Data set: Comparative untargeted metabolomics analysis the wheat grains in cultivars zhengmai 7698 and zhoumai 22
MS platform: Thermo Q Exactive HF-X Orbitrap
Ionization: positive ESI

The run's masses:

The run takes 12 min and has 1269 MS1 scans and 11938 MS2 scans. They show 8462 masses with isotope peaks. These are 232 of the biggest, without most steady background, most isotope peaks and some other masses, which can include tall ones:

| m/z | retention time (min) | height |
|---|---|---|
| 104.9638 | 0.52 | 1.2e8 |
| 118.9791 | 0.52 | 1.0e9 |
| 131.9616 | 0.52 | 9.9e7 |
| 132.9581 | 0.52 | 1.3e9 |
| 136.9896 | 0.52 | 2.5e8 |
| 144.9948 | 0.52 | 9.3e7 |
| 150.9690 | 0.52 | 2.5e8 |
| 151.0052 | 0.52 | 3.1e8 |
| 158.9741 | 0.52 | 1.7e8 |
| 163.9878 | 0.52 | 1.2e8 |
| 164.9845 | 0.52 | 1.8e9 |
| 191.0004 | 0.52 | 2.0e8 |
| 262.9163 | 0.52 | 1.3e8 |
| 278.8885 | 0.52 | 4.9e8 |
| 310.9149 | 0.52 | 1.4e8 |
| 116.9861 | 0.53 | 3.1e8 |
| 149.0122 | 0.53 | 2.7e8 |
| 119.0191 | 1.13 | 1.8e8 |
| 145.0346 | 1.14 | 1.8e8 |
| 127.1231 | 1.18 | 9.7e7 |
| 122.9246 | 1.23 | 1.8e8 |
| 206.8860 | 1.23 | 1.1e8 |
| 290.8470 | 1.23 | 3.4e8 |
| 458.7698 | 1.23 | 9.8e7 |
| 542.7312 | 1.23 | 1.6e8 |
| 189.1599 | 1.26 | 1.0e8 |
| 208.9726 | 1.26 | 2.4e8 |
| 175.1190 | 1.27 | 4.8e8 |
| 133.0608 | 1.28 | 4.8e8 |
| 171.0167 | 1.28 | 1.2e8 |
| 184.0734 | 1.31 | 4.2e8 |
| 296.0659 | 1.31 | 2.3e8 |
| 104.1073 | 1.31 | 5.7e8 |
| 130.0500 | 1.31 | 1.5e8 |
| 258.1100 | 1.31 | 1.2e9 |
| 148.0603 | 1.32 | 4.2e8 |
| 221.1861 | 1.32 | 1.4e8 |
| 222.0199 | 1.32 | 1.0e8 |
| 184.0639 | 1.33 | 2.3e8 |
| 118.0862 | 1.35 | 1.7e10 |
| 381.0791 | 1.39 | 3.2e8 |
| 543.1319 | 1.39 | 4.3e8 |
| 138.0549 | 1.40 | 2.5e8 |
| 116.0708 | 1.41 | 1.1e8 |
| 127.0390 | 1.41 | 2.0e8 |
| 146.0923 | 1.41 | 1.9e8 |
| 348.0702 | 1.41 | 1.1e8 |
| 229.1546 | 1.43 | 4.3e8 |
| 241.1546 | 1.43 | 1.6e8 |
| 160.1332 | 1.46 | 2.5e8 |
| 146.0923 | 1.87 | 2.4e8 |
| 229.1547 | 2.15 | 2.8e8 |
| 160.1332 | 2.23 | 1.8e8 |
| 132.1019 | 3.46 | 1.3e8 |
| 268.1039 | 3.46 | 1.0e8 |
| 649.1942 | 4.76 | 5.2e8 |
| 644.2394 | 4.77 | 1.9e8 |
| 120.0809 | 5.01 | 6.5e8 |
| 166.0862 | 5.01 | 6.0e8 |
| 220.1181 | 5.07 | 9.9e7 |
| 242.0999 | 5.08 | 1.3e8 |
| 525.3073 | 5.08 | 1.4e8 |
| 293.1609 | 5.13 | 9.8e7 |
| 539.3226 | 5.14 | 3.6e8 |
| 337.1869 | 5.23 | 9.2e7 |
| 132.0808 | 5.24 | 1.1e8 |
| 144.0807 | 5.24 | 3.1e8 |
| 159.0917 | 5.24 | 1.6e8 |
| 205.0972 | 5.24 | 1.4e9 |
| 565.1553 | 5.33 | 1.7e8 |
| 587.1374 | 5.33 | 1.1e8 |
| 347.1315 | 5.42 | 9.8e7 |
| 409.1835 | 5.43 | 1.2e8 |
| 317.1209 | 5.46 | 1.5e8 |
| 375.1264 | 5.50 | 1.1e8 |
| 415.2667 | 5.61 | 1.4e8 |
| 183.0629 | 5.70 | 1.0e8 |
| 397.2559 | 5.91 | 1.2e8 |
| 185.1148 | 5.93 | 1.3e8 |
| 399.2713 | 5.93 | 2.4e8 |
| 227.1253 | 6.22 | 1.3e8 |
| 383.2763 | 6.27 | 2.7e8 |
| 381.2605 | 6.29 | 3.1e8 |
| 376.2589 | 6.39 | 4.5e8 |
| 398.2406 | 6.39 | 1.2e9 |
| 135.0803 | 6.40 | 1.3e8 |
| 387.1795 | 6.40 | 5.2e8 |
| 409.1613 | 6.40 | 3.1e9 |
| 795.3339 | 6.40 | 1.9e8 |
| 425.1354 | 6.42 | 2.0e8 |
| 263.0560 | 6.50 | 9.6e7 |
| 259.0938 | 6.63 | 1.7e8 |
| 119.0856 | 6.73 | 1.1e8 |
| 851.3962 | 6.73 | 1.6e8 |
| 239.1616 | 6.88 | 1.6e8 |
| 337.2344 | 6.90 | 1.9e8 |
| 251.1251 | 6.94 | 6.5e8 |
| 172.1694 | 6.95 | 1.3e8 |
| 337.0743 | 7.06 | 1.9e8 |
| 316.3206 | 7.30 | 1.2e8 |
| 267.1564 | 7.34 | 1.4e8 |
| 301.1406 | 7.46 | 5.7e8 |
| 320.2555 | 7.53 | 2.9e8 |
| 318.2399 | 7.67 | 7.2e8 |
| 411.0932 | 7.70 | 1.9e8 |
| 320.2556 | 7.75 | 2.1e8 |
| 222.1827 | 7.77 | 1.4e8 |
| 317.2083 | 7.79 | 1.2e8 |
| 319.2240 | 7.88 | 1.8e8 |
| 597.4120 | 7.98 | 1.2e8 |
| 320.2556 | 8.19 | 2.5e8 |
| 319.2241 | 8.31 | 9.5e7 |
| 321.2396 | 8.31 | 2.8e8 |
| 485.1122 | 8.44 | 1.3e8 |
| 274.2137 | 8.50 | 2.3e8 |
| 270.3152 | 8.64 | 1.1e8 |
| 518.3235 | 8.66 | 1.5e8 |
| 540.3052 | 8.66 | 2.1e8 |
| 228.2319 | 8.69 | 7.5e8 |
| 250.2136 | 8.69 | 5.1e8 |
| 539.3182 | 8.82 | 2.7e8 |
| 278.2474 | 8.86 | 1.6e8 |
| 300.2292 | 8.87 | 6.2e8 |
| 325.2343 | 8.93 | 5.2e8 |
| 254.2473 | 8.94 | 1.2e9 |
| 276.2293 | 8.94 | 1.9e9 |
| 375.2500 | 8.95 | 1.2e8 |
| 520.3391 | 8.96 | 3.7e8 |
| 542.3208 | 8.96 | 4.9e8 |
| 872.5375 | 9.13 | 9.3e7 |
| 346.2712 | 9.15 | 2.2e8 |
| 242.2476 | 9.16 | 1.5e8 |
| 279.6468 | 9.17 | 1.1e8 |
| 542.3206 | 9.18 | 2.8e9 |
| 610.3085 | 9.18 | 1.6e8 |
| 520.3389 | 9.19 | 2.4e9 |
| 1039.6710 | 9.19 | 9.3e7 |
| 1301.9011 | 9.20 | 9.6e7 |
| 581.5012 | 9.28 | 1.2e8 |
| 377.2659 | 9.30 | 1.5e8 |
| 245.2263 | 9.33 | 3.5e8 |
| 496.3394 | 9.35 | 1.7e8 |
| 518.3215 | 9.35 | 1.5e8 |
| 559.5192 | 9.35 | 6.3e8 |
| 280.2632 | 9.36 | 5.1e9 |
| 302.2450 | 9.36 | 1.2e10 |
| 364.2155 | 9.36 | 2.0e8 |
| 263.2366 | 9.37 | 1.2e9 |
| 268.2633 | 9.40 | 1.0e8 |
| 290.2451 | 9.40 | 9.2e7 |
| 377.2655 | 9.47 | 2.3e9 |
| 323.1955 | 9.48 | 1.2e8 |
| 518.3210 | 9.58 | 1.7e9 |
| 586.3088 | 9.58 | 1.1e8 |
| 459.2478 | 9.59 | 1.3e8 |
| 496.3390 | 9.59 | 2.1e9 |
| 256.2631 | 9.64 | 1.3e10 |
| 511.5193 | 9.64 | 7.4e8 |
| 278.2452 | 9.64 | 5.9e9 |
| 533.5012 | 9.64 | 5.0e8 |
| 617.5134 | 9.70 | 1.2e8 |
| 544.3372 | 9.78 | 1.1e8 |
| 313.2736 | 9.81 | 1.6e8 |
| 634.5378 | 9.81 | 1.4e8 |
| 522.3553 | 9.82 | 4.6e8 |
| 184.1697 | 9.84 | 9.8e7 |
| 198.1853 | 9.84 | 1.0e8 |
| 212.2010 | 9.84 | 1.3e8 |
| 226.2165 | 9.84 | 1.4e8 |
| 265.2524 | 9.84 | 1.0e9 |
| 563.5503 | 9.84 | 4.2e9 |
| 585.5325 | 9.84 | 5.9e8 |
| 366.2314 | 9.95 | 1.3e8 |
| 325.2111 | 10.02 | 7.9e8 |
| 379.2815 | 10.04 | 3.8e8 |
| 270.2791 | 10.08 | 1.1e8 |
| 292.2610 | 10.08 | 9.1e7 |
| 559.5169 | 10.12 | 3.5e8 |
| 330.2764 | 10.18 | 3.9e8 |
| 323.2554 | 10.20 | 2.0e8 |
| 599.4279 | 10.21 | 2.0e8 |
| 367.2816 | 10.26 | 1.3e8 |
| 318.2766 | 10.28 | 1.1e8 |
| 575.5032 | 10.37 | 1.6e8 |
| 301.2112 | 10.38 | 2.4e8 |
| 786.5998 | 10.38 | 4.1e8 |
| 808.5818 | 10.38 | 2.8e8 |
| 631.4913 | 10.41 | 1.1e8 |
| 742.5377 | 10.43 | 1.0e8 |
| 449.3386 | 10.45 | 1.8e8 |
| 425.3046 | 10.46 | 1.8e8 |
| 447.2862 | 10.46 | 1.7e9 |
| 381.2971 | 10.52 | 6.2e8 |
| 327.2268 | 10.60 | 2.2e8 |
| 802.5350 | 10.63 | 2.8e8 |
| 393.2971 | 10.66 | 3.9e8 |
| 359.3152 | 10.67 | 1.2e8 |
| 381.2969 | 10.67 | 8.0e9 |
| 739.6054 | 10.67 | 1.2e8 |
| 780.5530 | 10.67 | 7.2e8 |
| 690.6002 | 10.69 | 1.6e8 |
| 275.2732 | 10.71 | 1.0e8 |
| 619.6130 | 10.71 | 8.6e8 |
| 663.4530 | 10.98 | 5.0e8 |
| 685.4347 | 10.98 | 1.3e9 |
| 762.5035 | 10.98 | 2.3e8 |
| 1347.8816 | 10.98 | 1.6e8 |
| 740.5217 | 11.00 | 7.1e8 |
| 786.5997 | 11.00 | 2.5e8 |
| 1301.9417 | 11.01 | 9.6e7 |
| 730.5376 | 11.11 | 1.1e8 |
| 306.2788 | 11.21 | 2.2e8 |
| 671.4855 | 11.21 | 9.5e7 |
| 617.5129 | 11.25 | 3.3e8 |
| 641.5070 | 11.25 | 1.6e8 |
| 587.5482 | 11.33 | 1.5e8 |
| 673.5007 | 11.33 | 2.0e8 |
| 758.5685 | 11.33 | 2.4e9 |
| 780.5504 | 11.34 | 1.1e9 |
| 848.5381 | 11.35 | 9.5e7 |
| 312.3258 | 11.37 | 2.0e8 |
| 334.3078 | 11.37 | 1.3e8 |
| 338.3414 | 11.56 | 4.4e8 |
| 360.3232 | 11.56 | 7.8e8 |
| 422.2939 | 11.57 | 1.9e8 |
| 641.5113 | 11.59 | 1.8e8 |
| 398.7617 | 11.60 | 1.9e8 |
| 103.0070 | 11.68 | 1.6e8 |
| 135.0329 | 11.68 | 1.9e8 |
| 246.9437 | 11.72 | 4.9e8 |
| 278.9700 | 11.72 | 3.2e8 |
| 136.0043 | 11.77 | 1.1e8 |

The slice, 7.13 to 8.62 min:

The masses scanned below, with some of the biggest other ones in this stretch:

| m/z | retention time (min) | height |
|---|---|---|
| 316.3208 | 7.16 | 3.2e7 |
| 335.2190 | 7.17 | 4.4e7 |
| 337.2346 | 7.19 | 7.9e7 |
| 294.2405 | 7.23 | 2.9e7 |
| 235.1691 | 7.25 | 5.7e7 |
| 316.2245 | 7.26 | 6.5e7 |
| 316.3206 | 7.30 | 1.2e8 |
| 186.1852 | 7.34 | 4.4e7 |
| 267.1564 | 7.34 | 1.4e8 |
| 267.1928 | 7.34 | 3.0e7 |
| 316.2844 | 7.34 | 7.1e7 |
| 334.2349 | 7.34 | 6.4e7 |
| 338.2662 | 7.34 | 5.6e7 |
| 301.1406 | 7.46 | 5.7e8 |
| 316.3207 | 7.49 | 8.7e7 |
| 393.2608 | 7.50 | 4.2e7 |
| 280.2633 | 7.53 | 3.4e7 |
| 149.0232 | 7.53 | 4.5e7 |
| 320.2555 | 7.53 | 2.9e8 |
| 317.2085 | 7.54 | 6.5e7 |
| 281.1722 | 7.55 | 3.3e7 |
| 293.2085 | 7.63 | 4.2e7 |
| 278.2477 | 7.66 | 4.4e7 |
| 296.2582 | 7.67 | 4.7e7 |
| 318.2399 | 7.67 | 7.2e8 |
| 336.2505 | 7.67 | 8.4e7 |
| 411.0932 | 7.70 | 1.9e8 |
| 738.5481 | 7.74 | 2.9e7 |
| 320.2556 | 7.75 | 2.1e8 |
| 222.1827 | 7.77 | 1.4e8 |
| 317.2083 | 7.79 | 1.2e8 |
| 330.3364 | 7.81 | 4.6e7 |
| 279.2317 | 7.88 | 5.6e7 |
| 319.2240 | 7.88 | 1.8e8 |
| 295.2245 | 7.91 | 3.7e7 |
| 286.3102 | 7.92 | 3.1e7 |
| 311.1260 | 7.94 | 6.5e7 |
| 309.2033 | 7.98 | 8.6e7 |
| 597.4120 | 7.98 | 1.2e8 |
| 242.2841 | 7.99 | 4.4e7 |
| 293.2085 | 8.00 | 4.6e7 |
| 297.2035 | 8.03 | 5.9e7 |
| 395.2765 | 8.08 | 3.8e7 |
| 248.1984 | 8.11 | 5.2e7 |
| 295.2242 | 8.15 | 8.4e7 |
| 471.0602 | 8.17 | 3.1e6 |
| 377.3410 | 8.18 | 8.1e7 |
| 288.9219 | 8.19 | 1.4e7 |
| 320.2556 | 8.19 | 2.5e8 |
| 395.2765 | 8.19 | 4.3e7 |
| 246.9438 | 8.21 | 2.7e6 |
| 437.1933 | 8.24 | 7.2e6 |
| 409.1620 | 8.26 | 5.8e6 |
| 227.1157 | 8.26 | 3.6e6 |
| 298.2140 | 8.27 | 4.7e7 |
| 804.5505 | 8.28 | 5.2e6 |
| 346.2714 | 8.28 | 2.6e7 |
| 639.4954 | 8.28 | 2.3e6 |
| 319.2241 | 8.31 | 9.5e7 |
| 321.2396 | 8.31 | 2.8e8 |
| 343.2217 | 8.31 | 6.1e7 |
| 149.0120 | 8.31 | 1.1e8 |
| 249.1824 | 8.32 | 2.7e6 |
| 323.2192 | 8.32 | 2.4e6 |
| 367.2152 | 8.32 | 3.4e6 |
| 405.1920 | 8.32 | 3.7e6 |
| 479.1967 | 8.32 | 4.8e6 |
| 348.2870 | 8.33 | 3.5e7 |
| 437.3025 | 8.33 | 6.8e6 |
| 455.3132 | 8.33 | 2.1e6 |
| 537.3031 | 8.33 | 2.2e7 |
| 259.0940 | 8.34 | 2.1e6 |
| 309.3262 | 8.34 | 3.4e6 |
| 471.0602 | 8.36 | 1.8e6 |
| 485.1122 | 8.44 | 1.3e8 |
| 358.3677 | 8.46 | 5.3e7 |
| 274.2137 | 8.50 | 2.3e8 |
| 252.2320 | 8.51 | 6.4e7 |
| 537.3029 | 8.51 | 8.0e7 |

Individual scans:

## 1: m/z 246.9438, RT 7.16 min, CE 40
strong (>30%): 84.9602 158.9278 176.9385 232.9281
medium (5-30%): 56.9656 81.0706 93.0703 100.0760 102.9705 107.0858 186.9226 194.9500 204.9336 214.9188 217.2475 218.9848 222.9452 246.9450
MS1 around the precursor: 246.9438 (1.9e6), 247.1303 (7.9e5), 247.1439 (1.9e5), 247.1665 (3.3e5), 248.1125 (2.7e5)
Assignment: Reads as inorganic or metal-containing ion. The spectrum may be mixed.

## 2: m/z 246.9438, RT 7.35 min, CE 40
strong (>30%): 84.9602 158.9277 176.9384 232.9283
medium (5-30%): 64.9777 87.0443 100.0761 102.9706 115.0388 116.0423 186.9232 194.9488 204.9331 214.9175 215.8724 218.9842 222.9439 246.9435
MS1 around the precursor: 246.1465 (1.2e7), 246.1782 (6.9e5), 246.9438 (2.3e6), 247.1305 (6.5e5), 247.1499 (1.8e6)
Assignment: Reads as inorganic or metal-containing ion. The spectrum may be mixed.

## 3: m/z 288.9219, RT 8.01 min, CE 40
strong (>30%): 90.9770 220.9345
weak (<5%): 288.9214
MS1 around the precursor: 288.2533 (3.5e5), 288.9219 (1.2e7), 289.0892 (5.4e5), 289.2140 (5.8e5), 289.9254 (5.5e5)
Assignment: Reads as inorganic or metal-containing ion. A better scan would help confirm this.

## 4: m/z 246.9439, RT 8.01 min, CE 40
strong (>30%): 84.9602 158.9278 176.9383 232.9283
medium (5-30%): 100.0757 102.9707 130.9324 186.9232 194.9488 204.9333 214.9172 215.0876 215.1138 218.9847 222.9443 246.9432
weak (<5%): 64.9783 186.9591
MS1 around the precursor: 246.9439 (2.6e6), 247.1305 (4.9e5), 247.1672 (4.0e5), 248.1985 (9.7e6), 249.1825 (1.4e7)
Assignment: Reads as inorganic or metal-containing ion.

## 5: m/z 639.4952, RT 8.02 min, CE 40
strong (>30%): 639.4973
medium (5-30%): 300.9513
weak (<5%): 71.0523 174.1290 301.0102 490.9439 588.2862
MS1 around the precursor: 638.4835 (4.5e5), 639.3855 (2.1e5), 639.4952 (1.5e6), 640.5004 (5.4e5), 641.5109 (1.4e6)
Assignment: Tentative composition C39H68NaO5+.

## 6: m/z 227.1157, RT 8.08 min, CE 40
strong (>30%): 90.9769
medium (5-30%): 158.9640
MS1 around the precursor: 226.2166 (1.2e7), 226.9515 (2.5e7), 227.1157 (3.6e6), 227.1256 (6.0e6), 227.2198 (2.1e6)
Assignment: Composition C12H16N2NaO+; not identified further. This ion alone may not settle the call. Much of the strong signal is not assigned to this ion. The spectrum may be mixed.

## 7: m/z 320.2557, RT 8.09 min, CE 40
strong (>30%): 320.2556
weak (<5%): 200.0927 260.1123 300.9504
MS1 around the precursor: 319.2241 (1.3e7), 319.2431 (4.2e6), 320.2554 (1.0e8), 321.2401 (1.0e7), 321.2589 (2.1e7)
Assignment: Composition C18H35NNaO2+; not identified further. This ion alone may not settle the call.

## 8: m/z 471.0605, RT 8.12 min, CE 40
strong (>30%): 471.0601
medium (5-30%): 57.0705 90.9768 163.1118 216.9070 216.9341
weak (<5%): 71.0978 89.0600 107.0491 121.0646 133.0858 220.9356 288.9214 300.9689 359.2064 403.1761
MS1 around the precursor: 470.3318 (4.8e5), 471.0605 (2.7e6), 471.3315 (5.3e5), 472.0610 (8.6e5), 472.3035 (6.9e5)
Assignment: Low-mass fragments fit 89.0600 C4H9O2+, 57.0705 C4H9+.

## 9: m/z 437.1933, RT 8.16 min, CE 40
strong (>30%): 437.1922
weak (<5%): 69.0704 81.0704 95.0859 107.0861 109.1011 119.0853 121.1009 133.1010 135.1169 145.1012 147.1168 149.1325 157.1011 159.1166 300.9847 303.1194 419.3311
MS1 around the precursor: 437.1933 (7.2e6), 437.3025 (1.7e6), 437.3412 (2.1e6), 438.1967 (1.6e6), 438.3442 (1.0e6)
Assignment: Likely formula C24H30O6 ([M+Na]+, ion C24H30NaO6+).
Fragment ions: 69.0704: C5H9+ | 81.0704: C6H9+ | 95.0859: C7H11+ | 107.0861: C8H11+ | 109.1011: C8H13+ | 119.0853: C9H11+ | 121.1009: C9H13+ | 133.1010: C10H13+ | 135.1169: C10H15+ | 145.1012: C11H13+ | 147.1168: C11H15+ | 149.1325: C11H17+ | 157.1011: C12H13+ | 159.1166: C12H15+ | 437.1922: precursor

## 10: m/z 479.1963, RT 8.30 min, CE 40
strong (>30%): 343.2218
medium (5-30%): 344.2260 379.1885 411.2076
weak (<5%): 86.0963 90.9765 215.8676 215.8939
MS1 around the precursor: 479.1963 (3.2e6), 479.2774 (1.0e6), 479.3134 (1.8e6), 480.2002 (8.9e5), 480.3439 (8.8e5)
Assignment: Candidate ion formulas, none certain: C25H30F3N2O2S+ 0.53. If right, neutral C25H29F3N2O2S, [M+H]+. The spectrum may be mixed.

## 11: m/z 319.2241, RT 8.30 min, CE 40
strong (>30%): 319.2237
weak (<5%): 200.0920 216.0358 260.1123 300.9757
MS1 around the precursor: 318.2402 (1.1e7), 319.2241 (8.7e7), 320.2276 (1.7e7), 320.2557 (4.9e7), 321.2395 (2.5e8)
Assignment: Composition C18H32NaO3+; not identified further. This ion alone may not settle the call.

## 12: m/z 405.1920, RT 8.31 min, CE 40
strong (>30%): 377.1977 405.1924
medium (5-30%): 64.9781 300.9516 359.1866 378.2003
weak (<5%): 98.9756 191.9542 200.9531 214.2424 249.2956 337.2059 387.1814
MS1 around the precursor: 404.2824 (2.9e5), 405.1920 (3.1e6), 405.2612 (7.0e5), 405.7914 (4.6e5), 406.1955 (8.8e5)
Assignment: Precursor loses CO to 377.1977, CH2O2 to 359.1866.

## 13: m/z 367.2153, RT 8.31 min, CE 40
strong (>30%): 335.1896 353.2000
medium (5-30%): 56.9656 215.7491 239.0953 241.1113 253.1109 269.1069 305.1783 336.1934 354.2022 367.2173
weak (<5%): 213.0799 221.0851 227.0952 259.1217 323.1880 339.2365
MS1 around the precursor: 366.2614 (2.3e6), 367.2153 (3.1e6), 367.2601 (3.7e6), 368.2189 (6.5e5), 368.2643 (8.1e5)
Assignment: Precursor loses CH4O to 335.1896. Candidate ion formulas, none certain: C17H35O6S+ 0.41. The spectrum may be mixed.

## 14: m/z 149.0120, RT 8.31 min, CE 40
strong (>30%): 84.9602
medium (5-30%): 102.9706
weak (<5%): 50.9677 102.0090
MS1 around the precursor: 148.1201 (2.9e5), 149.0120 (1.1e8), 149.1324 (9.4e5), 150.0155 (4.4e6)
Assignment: Reads as inorganic or metal-containing ion.

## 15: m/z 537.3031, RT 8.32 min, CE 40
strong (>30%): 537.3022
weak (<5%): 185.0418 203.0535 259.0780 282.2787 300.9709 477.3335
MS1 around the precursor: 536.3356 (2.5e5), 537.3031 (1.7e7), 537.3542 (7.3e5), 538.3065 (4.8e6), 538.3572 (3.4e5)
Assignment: Tentative composition C27H46NaO9+. A better scan would help confirm this.

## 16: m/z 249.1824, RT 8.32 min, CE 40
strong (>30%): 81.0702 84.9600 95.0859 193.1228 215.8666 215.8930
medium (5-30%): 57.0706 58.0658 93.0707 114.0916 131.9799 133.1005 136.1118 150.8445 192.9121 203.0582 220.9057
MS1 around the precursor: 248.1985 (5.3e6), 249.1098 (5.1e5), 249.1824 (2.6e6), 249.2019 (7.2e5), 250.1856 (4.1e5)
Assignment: Low-mass fragments fit 114.0916 C6H12NO+, 95.0859 C7H11+, 81.0702 C6H9+, 58.0658 C3H8N+, 57.0706 C4H9+.

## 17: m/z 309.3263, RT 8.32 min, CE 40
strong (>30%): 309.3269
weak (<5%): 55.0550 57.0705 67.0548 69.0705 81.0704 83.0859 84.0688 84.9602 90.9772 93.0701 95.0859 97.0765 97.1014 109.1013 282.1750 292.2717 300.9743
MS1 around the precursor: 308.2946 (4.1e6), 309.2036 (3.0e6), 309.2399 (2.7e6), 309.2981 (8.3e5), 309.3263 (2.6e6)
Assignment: Likely formula C20H40N2 ([M+H]+, ion C20H41N2+). The spectrum may be mixed.
Chance of each structure for C20H40N2 [M+H]+: 2-heptadecyl-4,5-dihydro-1H-imidazole, CCCCCCCCCCCCCCCCCC1=NCCN1 0.28 | 2-(15-methylhexadecyl)-4,5-dihydro-1H-imidazole, CC(C)CCCCCCCCCCCCCCC1=NCCN1 0.08 | none of these 0.64
Fragment ions: 55.0550: C4H7+ | 57.0705: C4H9+ | 67.0548: C5H7+ | 69.0705: C5H9+ | 81.0704: C6H9+ | 83.0859: C6H11+ | 93.0701: C7H9+ | 95.0859: C7H11+ | 97.0765: C5H9N2+ | 97.1014: C7H13+ | 109.1013: C8H13+ | 309.3269: precursor

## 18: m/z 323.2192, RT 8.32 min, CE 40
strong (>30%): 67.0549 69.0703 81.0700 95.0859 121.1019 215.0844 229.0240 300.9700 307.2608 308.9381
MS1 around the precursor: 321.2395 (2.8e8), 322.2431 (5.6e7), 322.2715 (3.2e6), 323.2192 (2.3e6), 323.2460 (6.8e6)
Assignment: Composition C17H32NaO4+; not identified further. This ion alone may not settle the call. The spectrum may be mixed.

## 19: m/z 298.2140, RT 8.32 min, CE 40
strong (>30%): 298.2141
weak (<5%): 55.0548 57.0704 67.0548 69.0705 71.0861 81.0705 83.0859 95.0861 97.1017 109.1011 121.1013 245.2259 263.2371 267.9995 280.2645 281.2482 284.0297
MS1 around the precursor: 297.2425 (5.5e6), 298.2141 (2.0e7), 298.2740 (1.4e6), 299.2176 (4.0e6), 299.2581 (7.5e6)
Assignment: Likely formula C18H29NO ([M+Na]+, ion C18H29NNaO+). This ion alone may not settle the call.
Fragment ions: 55.0548: C4H7+ | 57.0704: C4H9+ | 67.0548: C5H7+ | 69.0705: C5H9+ | 71.0861: C5H11+ | 81.0705: C6H9+ | 83.0859: C6H11+ | 95.0861: C7H11+ | 97.1017: C7H13+ | 109.1011: C8H13+ | 121.1013: C9H13+ | 245.2259: C18H29+ (loss of NNaO) | 298.2141: precursor

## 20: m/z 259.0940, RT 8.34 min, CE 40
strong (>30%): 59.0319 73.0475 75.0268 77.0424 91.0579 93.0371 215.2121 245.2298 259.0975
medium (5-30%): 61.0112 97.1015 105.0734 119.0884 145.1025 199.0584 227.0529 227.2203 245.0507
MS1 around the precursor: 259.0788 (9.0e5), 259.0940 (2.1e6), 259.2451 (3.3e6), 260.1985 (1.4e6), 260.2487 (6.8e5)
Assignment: Low-mass fragments fit 97.1015 C7H13+. The spectrum may be mixed.

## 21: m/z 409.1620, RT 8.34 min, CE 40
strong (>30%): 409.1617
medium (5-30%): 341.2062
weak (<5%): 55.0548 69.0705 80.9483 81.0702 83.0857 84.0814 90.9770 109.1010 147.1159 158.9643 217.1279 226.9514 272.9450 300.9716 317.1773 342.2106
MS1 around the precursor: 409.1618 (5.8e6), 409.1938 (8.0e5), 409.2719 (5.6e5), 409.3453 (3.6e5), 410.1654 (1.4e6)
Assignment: Low-mass fragments fit 109.1010 C8H13+, 84.0814 C5H10N+, 83.0857 C6H11+, 81.0702 C6H9+, 69.0705 C5H9+, 55.0548 C4H7+.

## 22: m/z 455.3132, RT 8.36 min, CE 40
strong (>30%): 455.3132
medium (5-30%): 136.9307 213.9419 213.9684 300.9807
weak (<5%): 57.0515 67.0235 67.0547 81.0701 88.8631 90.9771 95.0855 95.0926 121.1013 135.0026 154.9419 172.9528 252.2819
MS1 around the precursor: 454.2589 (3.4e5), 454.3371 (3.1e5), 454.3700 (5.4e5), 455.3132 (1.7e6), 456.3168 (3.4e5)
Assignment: Low-mass fragments fit 121.1013 C9H13+, 95.0855 C7H11+, 81.0701 C6H9+, 67.0547 C5H7+.

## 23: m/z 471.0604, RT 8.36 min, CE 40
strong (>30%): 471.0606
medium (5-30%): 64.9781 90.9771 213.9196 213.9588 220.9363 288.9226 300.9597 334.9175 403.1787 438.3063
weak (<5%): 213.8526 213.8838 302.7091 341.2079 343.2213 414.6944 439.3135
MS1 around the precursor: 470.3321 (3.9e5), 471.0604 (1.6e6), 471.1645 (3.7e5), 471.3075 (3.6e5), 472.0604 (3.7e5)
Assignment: Reads as inorganic or metal-containing ion.

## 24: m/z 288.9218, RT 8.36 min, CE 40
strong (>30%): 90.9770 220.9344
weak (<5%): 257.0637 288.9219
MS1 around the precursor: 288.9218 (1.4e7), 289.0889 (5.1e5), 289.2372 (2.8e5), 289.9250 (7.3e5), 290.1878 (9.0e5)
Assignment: Reads as inorganic or metal-containing ion.

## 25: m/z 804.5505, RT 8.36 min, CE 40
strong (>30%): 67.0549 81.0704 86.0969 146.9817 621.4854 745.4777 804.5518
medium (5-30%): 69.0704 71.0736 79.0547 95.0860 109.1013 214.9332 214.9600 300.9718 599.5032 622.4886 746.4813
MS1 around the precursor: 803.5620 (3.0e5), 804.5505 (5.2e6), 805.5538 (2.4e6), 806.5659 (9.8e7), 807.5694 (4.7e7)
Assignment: Tentatively the lipid PC 36:4 (C44H80NO8P, [M+Na]+).
Fragment ions: 67.0549: C5H7+ | 69.0704: C5H9+ | 79.0547: C6H7+ | 81.0704: C6H9+ | 86.0969: C5H12N+ | 95.0860: C7H11+ | 109.1013: C8H13+ | 146.9817: C2H5NaO4P+ | 214.9600: C4H3NNaO6P+• | 745.4777: C41H71NaO8P+ (loss of C3H9N) | 804.5518: precursor

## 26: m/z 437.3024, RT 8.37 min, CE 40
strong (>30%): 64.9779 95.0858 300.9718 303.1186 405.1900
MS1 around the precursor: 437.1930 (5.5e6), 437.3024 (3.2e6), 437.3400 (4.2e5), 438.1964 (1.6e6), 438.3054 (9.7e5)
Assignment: Composition C27H42NaO3+; not identified further. This ion alone may not settle the call. The spectrum may be mixed.

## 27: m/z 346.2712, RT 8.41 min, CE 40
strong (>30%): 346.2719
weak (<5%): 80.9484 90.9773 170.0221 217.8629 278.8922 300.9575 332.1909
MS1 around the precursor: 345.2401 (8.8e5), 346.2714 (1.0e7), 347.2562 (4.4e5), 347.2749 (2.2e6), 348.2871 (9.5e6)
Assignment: Composition C20H37NNaO2+; not identified further. This ion alone may not settle the call.

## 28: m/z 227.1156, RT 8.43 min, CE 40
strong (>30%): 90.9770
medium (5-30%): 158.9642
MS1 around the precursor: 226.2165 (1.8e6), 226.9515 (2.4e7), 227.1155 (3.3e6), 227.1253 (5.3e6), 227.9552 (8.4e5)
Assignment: Composition C12H16N2NaO+; not identified further. This ion alone may not settle the call. Much of the strong signal is not assigned to this ion. The spectrum may be mixed.

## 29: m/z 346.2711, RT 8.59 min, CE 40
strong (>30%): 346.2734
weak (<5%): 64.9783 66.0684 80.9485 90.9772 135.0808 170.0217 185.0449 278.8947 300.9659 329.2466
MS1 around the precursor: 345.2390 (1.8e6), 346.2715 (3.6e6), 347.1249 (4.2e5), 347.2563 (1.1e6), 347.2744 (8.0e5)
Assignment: Precursor loses NH3 to 329.2466. Low-mass fragments fit 135.0808 C9H11O+.

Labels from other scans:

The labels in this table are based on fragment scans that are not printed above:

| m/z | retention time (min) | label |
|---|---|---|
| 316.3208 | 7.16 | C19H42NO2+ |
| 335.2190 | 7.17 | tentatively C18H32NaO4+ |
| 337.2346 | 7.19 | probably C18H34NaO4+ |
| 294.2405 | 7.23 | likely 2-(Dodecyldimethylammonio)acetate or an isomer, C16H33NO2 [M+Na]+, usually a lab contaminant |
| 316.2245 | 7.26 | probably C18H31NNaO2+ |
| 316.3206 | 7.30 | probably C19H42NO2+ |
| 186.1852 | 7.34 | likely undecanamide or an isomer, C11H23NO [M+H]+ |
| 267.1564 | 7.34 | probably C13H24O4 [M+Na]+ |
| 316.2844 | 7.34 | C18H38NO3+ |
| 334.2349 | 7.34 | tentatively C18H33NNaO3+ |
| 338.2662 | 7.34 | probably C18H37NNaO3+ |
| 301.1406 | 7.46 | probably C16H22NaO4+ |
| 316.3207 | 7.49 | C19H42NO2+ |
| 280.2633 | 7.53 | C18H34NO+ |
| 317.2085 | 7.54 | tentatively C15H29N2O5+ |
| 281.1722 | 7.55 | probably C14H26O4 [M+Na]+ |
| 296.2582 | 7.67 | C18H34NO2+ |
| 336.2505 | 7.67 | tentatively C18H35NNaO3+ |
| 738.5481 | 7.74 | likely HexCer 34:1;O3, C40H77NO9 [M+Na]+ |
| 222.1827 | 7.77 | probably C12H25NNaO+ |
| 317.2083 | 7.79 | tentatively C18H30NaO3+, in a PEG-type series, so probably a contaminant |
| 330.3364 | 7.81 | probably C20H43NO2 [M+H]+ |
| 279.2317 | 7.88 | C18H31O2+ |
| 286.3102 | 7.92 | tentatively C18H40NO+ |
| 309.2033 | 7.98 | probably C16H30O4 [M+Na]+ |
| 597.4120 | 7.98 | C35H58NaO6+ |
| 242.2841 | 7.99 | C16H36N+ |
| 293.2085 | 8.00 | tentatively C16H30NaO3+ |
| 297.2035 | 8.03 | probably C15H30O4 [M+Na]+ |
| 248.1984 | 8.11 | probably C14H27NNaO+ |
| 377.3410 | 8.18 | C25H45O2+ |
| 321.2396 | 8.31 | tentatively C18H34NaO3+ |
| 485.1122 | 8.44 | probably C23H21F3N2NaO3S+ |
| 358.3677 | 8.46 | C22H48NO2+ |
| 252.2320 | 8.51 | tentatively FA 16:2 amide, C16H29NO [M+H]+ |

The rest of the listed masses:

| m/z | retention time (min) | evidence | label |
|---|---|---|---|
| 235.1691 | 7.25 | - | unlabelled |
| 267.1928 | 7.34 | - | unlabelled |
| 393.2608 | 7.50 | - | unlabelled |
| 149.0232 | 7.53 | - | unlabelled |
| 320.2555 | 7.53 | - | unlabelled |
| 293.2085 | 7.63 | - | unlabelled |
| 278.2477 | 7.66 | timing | probably [M+H-H2O]+ of the molecule that gives 296.2582 (C18H33NO2) |
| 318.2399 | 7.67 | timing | probably [M+Na]+ of the molecule that gives 296.2582 (C18H33NO2) |
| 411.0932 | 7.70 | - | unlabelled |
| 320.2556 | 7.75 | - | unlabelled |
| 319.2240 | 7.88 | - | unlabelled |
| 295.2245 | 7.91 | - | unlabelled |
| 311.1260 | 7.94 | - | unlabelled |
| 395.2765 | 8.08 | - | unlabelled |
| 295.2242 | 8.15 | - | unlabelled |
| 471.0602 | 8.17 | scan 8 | unlabelled |
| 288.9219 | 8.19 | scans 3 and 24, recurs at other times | probably an inorganic or metal-containing ion (perhaps background, or a peak's tail) |
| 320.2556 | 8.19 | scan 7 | probably C18H35NNaO2+ |
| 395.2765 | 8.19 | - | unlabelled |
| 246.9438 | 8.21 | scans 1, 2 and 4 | probably an inorganic or metal-containing ion |
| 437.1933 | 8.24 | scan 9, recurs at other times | probably C24H30O6 [M+Na]+ (perhaps background, or a peak's tail) |
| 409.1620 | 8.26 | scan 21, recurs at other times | unlabelled (perhaps background, or a peak's tail) |
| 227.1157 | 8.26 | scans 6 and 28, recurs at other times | probably C12H16N2NaO+ (the spectrum may be mixed) (perhaps background, or a peak's tail) |
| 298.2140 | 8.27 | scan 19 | probably C18H29NO [M+Na]+ |
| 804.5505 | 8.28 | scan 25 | tentatively PC 36:4, C44H80NO8P [M+Na]+ |
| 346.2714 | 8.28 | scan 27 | probably C20H37NNaO2+ |
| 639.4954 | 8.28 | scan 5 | tentatively C39H68NaO5+ |
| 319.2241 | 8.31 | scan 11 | probably C18H32NaO3+ |
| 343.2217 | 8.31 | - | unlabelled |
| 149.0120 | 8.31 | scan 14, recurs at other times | probably an inorganic or metal-containing ion (perhaps background, or a peak's tail) |
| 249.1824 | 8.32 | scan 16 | unlabelled |
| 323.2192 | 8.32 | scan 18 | probably C17H32NaO4+ (the spectrum may be mixed) |
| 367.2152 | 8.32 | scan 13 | unlabelled |
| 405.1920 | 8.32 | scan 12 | unlabelled |
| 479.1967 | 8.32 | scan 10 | unlabelled |
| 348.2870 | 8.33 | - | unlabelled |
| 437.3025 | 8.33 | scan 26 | probably C27H42NaO3+ (the spectrum may be mixed) |
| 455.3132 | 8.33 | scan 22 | unlabelled |
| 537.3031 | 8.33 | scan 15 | tentatively C27H46NaO9+ |
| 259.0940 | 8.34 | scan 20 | unlabelled |
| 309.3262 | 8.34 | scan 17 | probably C20H40N2 [M+H]+ (the spectrum may be mixed) |
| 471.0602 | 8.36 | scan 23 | probably an inorganic or metal-containing ion |
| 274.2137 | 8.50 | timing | probably [M+Na]+ of the molecule that gives 252.2320 (tentatively FA 16:2 amide) |
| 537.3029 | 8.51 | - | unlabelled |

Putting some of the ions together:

- At 7.67 min, 3 masses probably come from one molecule, C18H33NO2: 296.2582 [M+H]+, 318.2399 [M+Na]+ and 278.2477 [M+H-H2O]+.
- At 8.51 min, 2 masses probably come from one molecule, tentatively FA 16:2 amide (C16H29NO): 252.2320 [M+H]+ and 274.2137 [M+Na]+.